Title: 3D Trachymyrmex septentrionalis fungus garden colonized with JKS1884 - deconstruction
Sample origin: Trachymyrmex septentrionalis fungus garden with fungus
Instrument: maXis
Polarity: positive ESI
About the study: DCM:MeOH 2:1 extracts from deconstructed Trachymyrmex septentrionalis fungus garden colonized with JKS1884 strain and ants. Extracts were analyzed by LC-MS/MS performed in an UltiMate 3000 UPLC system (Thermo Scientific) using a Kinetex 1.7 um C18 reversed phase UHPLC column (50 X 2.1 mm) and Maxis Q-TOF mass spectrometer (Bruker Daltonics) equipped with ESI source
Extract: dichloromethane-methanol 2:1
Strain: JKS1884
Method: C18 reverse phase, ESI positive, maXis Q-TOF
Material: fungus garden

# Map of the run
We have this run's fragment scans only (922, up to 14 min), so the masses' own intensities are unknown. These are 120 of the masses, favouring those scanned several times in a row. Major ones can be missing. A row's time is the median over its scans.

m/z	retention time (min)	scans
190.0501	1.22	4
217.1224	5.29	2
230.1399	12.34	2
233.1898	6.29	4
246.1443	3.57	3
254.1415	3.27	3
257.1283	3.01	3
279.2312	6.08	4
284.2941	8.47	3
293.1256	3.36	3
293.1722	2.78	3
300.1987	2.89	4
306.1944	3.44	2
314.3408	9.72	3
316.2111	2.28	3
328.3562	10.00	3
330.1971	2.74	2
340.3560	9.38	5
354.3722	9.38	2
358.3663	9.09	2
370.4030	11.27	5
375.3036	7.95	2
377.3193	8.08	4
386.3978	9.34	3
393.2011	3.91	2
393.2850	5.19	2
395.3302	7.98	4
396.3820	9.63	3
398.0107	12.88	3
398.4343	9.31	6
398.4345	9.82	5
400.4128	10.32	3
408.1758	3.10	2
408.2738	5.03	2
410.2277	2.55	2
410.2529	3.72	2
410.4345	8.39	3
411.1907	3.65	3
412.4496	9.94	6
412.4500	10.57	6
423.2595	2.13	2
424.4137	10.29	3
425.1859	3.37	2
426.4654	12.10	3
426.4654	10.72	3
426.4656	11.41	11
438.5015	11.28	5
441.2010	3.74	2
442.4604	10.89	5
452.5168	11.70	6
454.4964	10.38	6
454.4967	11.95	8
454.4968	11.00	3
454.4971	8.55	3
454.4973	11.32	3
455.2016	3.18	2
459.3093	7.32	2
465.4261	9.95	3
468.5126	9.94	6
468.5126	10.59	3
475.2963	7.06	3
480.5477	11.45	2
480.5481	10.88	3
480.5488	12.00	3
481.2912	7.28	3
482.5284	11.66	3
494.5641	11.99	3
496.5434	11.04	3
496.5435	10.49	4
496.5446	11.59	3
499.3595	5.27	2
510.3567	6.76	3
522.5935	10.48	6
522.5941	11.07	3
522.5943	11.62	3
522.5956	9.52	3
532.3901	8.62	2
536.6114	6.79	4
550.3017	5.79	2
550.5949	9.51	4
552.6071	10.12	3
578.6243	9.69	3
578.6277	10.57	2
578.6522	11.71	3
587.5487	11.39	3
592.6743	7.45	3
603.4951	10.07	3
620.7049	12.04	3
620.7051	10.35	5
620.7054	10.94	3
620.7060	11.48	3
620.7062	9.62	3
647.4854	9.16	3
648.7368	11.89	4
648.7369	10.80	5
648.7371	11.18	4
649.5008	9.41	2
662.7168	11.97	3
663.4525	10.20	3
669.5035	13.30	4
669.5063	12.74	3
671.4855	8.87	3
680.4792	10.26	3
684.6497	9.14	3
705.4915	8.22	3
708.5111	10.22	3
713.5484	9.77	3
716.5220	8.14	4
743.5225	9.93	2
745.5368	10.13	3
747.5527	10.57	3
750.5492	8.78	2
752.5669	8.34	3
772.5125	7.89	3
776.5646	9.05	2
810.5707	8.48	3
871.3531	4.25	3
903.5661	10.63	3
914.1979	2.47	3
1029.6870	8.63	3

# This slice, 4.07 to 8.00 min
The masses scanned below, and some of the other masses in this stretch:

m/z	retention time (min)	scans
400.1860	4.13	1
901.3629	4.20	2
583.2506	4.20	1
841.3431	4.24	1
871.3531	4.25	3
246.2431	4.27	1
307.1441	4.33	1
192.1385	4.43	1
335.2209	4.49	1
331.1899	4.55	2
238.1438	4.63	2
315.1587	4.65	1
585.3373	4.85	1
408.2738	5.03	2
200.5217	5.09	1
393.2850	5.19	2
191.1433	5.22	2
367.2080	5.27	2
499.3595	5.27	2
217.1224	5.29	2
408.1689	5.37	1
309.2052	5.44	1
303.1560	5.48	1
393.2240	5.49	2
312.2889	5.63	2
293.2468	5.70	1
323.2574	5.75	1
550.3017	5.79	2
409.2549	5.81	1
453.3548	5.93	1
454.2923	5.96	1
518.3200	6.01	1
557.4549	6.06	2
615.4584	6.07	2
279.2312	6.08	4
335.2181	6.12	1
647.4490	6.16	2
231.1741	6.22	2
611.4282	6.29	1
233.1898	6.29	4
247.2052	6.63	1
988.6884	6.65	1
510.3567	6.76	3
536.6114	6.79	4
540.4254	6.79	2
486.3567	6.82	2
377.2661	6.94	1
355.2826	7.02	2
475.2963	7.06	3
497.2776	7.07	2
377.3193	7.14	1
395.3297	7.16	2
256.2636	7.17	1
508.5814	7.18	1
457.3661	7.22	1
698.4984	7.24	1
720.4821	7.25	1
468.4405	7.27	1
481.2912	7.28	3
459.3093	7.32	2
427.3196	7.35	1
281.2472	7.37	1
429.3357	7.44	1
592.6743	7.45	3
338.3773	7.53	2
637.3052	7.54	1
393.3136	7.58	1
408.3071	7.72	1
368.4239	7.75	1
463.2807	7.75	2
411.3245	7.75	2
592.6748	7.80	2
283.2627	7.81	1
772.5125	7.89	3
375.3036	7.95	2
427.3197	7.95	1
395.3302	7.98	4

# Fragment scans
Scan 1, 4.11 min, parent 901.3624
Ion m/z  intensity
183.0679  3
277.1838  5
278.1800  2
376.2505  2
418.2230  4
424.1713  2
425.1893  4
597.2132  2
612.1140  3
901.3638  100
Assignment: Tentative composition C48H54N4NaO12+. This ion alone may not settle the call.
Peak formulas, by exact mass: 901.3638: C48H54N4NaO12+ (precursor); 376.2505: C22H34NO4+; 277.1838: C20H23N+•; 183.0679: C12H9NO+•

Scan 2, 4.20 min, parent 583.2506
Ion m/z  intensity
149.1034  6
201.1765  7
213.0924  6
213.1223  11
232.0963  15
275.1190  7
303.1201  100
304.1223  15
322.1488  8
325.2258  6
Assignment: Tentative composition C30H40NaO10+. A better scan would help confirm this.
Peak formulas, by exact mass: 303.1201: C15H20NaO5+; 213.0924: C14H13O2+

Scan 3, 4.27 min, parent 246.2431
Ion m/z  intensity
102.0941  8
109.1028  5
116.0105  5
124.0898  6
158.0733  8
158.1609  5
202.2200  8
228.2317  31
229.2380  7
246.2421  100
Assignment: Tentative composition C14H32NO2+.

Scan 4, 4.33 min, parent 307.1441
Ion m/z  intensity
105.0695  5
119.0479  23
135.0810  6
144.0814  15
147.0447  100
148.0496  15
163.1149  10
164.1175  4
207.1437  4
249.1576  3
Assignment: Fragments with one fitting formula: 144.0814 C10H10N+, 135.0810 C9H11O+, 105.0695 C8H9+. No confident formula. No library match.

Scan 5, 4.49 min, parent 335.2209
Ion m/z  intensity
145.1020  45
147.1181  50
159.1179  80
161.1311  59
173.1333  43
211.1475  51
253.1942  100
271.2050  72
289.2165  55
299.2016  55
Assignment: Ion C20H31O4+, likely [M+H]+ of C20H30O4; structure open.

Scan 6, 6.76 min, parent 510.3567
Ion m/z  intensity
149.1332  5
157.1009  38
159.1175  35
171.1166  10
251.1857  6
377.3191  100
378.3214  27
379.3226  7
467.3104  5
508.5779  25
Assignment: Tentative composition C32H48NO4+.
Peak formulas, by exact mass: 377.3191: C28H41+; 171.1166: C13H15+; 159.1175: C12H15+; 157.1009: C12H13+; 149.1332: C11H17+

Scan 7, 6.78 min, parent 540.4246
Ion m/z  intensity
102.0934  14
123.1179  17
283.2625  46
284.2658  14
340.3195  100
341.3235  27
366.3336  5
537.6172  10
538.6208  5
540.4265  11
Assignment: Tentative composition C31H58NO6+. A better scan would help confirm this.

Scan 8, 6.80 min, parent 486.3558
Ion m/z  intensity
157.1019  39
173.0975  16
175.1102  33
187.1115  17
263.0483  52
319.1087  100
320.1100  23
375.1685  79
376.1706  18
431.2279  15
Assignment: Fragments with one fitting formula: 157.1019 C12H13+. No confident formula. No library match.

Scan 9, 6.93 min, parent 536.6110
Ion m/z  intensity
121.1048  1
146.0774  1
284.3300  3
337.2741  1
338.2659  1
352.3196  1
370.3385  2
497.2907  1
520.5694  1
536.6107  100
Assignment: Tentative composition C37H78N+. A better scan would help confirm this.

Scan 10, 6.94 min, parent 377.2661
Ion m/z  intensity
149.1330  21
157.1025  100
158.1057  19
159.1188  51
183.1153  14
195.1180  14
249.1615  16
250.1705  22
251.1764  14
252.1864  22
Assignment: Ion formula C21H38NaO4+; adduct and structure open. This ion alone may not settle the call.

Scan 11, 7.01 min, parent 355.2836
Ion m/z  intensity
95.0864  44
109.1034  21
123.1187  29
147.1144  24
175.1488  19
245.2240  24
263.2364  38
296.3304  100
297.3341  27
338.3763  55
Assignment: Tentative composition C21H39O4+. Some main peaks are unassigned, so the spectrum may be mixed.

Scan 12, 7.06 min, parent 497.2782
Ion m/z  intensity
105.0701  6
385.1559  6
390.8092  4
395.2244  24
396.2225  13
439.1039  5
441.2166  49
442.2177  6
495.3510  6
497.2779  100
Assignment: Ion C28H43NaO4P+, likely [M+Na]+ of C28H43O4P; structure open. This ion alone may not settle the call.
Peak formulas, by exact mass: 497.2779: C28H43NaO4P+ (precursor); 441.2166: C24H35NaO4P+ loss of C4H8; 385.1559: C20H27NaO4P+; 105.0701: C8H9+

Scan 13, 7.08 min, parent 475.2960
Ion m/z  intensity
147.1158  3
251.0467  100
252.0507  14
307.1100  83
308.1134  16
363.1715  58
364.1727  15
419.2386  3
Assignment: Comes out with scan 12, and together they fit one molecule, C28H43O4P, as [M+Na]+ there and [M+H]+ here. The ion is then C28H44O4P+.
Peak formulas, by exact mass: 363.1715: C20H28O4P+; 307.1100: C16H20O4P+; 251.0467: C12H12O4P+

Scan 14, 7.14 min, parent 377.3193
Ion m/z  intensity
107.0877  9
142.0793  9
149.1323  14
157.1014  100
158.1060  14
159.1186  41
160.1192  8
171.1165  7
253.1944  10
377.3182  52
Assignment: Fragments with one fitting formula: 171.1165 C13H15+, 157.1014 C12H13+, 149.1323 C11H17+. No confident formula. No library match.

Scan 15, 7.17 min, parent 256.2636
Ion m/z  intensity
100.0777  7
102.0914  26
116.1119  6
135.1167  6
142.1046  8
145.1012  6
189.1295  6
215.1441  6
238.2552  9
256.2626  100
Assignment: Ion C16H34NO+, likely [M+H]+ of C16H33NO; structure open.

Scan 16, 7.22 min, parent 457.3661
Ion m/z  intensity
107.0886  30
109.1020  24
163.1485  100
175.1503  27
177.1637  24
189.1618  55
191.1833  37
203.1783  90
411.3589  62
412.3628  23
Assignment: Ion formula C30H49O3+; adduct and structure open. A better scan would help confirm this.

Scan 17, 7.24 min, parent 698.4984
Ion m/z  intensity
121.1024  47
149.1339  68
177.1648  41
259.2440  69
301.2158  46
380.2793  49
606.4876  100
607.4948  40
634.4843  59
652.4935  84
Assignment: Tentative composition C42H68NO7+.
Peak formulas, by exact mass: 652.4935: C41H66NO5+ loss of CH2O2; 634.4843: C41H64NO4+ loss of CH2O2 + H2O; 606.4876: C40H64NO3+ loss of C2H4O4; 380.2793: C22H38NO4+; 301.2158: C20H29O2+; 177.1648: C13H21+; 121.1024: C9H13+

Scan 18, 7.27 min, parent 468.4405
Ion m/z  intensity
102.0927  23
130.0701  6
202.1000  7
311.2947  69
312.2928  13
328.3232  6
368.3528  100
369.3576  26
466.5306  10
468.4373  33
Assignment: Formula candidates: C29H58NO3+, score 0.58. Top candidate: [M+H]+ of C29H57NO3. If C29H58NO3+: fragment formulas: 368.3528 C23H46NO2+, 328.3232 C20H42NO2+, 311.2947 C20H39O2+. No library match.

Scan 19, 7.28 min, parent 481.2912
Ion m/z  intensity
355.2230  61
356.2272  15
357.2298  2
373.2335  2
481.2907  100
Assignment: Ion C28H42NaO5+, likely [M+Na]+ of C28H42O5; structure open.
Peak formulas, by exact mass: 481.2907: C28H42NaO5+ (precursor); 355.2230: C21H32NaO3+

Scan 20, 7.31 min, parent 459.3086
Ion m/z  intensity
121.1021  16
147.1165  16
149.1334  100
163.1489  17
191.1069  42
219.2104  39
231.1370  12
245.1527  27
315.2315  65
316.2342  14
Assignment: Elutes with scan 19, and together they fit one molecule, C28H42O5, as [M+Na]+ there and [M+H]+ here. That would make the ion C28H43O5+.
Chance of each structure for C28H42O5 [M+H]+: Chaxine B, CC(C)C(C)C=CC(C)C1CCC2C(=CC(=O)OC3(C)CCC(O)CC3=O)C(=O)CCC21C, p=19%; other, p=81%
Peak formulas, by exact mass: 315.2315: C21H31O2+; 245.1527: C16H21O2+; 219.2104: C16H27+; 191.1069: C12H15O2+; 163.1489: C12H19+; 149.1334: C11H17+; 147.1165: C11H15+; 121.1021: C9H13+

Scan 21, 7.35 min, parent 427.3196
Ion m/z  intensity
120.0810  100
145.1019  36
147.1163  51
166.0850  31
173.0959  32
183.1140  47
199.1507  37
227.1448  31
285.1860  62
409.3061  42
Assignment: Fragments with one fitting formula: 147.1163 C11H15+, 145.1019 C11H13+, 120.0810 C8H10N+. Often a marker: 120.0810 (phenylalanine immonium); isomers are possible. No confident formula. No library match.

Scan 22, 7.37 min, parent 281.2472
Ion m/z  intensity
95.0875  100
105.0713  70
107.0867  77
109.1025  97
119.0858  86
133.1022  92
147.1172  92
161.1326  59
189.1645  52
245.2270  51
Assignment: Ion formula C18H33O2+; adduct and structure open.

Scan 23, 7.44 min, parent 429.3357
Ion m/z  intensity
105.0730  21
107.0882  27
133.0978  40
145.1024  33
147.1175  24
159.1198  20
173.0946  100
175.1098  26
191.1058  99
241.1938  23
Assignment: Ion formula C28H45O3+; adduct and structure open. A better scan would help confirm this.

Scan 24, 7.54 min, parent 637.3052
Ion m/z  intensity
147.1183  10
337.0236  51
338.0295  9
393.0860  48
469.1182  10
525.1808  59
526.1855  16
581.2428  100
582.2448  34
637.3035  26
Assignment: Tentative composition C33H51O8P2+.
Chance of each structure for C33H50O8P2 [M+H]+: CC(C)(C)c1ccc(OP2(=O)OCC3(CO2)COP(=O)(Oc2ccc(C(C)(C)C)cc2C(C)(C)C)OC3)c(C(C)(C)C)c1, p=47%; other, p=53%
Peak formulas, by exact mass: 637.3035: C33H51O8P2+ (precursor); 581.2428: C29H43O8P2+ loss of C4H8; 525.1808: C25H35O8P2+; 469.1182: C21H27O8P2+; 393.0860: C15H23O8P2+; 337.0236: C11H15O8P2+

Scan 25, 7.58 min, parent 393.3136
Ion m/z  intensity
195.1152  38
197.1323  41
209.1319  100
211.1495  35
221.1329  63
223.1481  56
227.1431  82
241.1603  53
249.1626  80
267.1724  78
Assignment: Tentative composition C28H41O+.
Peak formulas, by exact mass: 241.1603: C17H21O+; 227.1431: C16H19O+; 223.1481: C17H19+; 221.1329: C17H17+; 211.1495: C16H19+; 209.1319: C16H17+; 197.1323: C15H17+

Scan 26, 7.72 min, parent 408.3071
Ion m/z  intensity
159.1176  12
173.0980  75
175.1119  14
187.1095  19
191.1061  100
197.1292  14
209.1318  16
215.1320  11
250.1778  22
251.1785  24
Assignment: Tentative composition C22H43NNaO4+. A better scan would help confirm this.
Peak formulas, by exact mass: 250.1778: C13H25NNaO2+; 191.1061: C12H15O2+; 175.1119: C12H15O+; 159.1176: C12H15+

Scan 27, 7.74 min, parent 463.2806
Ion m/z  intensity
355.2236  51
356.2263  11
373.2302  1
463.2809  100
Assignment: Ion C28H40NaO4+, likely [M+Na]+ of C28H40O4; structure open.
Chance of each structure for C28H40O4 [M+Na]+: Jiangxienone, CC(C)C(C)C=CC(C)C1CCC2C(=CC(=O)OC3(C)CCC=CC3=O)C(=O)CCC21C, p=48%; other, p=52%
Peak formulas, by exact mass: 463.2809: C28H40NaO4+ (precursor); 355.2236: C21H32NaO3+

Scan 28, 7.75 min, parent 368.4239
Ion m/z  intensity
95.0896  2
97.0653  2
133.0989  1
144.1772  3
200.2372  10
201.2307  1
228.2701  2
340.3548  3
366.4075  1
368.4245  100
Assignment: Tentative composition C25H54N+.

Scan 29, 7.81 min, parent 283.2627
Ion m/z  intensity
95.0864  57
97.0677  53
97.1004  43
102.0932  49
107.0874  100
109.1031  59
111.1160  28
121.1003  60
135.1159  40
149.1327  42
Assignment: Ion formula C18H35O2+; adduct and structure open. Some main peaks are unassigned, so the spectrum may be mixed.

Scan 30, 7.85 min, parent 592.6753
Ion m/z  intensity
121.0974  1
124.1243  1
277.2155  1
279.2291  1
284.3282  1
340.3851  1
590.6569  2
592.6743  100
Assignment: Ion formula C41H86N+; adduct and structure open. A better scan would help confirm this.

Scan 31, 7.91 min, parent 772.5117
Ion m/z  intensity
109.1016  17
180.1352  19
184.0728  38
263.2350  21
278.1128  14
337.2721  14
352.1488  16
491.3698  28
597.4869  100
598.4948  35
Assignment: Tentative composition C41H75NO10P+. A better scan would help confirm this.
Peak formulas, by exact mass: 598.4948: C35H69NO4P+; 184.0728: C5H15NO4P+; 109.1016: C8H13+

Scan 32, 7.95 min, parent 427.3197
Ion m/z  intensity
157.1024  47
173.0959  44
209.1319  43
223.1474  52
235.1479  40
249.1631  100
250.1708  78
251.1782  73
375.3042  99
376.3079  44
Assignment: Ion formula C28H43O3+; adduct and structure open. A better scan would help confirm this.

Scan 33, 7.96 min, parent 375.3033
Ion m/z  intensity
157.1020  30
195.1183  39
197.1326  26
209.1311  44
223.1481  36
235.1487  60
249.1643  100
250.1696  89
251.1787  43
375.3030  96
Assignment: Tentative composition C28H39+. A better scan would help confirm this.
Peak formulas, by exact mass: 375.3030: C28H39+ (precursor); 251.1787: C19H23+; 249.1643: C19H21+; 235.1487: C18H19+; 223.1481: C17H19+; 197.1326: C15H17+; 195.1183: C15H15+; 157.1020: C12H13+

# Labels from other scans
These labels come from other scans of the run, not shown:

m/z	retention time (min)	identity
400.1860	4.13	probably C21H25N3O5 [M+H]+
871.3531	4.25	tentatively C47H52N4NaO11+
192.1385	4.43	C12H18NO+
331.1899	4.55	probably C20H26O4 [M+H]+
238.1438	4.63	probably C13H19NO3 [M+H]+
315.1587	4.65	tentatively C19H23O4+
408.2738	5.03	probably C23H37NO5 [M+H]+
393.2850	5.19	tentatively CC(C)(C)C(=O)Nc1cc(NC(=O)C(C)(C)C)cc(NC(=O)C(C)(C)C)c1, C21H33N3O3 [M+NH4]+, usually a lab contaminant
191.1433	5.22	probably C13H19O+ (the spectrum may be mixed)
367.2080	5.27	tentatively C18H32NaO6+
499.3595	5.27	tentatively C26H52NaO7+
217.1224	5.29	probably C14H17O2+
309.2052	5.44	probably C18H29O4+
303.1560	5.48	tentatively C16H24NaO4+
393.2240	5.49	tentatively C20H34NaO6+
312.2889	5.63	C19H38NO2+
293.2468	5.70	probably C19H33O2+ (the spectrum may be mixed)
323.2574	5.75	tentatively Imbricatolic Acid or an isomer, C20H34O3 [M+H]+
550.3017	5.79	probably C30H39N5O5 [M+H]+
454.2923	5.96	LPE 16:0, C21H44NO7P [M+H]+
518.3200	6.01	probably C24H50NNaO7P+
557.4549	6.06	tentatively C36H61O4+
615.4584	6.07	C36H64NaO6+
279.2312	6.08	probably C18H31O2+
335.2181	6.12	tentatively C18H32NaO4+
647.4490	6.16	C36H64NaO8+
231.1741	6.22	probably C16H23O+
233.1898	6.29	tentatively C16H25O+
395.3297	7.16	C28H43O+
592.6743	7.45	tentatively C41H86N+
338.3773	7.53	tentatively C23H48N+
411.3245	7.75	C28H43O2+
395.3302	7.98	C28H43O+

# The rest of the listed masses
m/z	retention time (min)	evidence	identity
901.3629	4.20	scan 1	tentatively C48H54N4NaO12+
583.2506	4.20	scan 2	tentatively C30H40NaO10+
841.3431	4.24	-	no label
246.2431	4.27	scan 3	tentatively C14H32NO2+
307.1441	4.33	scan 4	no label
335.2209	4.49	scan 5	probably C20H30O4 [M+H]+
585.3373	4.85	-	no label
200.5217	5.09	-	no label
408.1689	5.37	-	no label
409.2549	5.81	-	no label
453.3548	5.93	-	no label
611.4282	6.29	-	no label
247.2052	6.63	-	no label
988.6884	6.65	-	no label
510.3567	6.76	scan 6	tentatively C32H48NO4+
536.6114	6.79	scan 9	tentatively C37H78N+
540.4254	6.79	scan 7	tentatively C31H58NO6+
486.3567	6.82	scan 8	no label
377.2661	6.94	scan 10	probably C21H38NaO4+
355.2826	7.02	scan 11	tentatively C21H39O4+ (the spectrum may be mixed)
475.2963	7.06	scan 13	probably C28H43O4P [M+H]+
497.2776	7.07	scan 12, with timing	probably [M+Na]+ of the molecule that gives 475.2963 (C28H43O4P)
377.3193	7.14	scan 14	no label
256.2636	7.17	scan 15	probably C16H33NO [M+H]+
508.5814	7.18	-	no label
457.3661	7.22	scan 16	probably C30H49O3+
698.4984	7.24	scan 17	tentatively C42H68NO7+
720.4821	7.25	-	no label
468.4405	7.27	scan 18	no label
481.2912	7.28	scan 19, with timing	probably [M+Na]+ of the molecule that gives 459.3093 (C28H42O5)
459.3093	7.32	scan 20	probably C28H42O5 [M+H]+
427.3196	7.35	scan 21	no label
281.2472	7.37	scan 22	probably C18H33O2+
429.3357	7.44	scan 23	probably C28H45O3+
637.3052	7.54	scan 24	tentatively C33H51O8P2+
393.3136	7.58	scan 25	tentatively C28H41O+
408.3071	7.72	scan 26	tentatively C22H43NNaO4+
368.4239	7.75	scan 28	tentatively C25H54N+
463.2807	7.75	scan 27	probably C28H40O4 [M+Na]+
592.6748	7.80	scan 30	probably C41H86N+
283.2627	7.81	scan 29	probably C18H35O2+ (the spectrum may be mixed)
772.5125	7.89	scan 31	tentatively C41H75NO10P+
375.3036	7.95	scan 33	tentatively C28H39+
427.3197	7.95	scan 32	probably C28H43O3+

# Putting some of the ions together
- At 7.06 min, 2 masses probably come from one molecule, C28H43O4P: 475.2963 [M+H]+ and 497.2776 [M+Na]+.
- At 7.32 min, 2 masses probably come from one molecule, C28H42O5: 459.3093 [M+H]+ and 481.2912 [M+Na]+.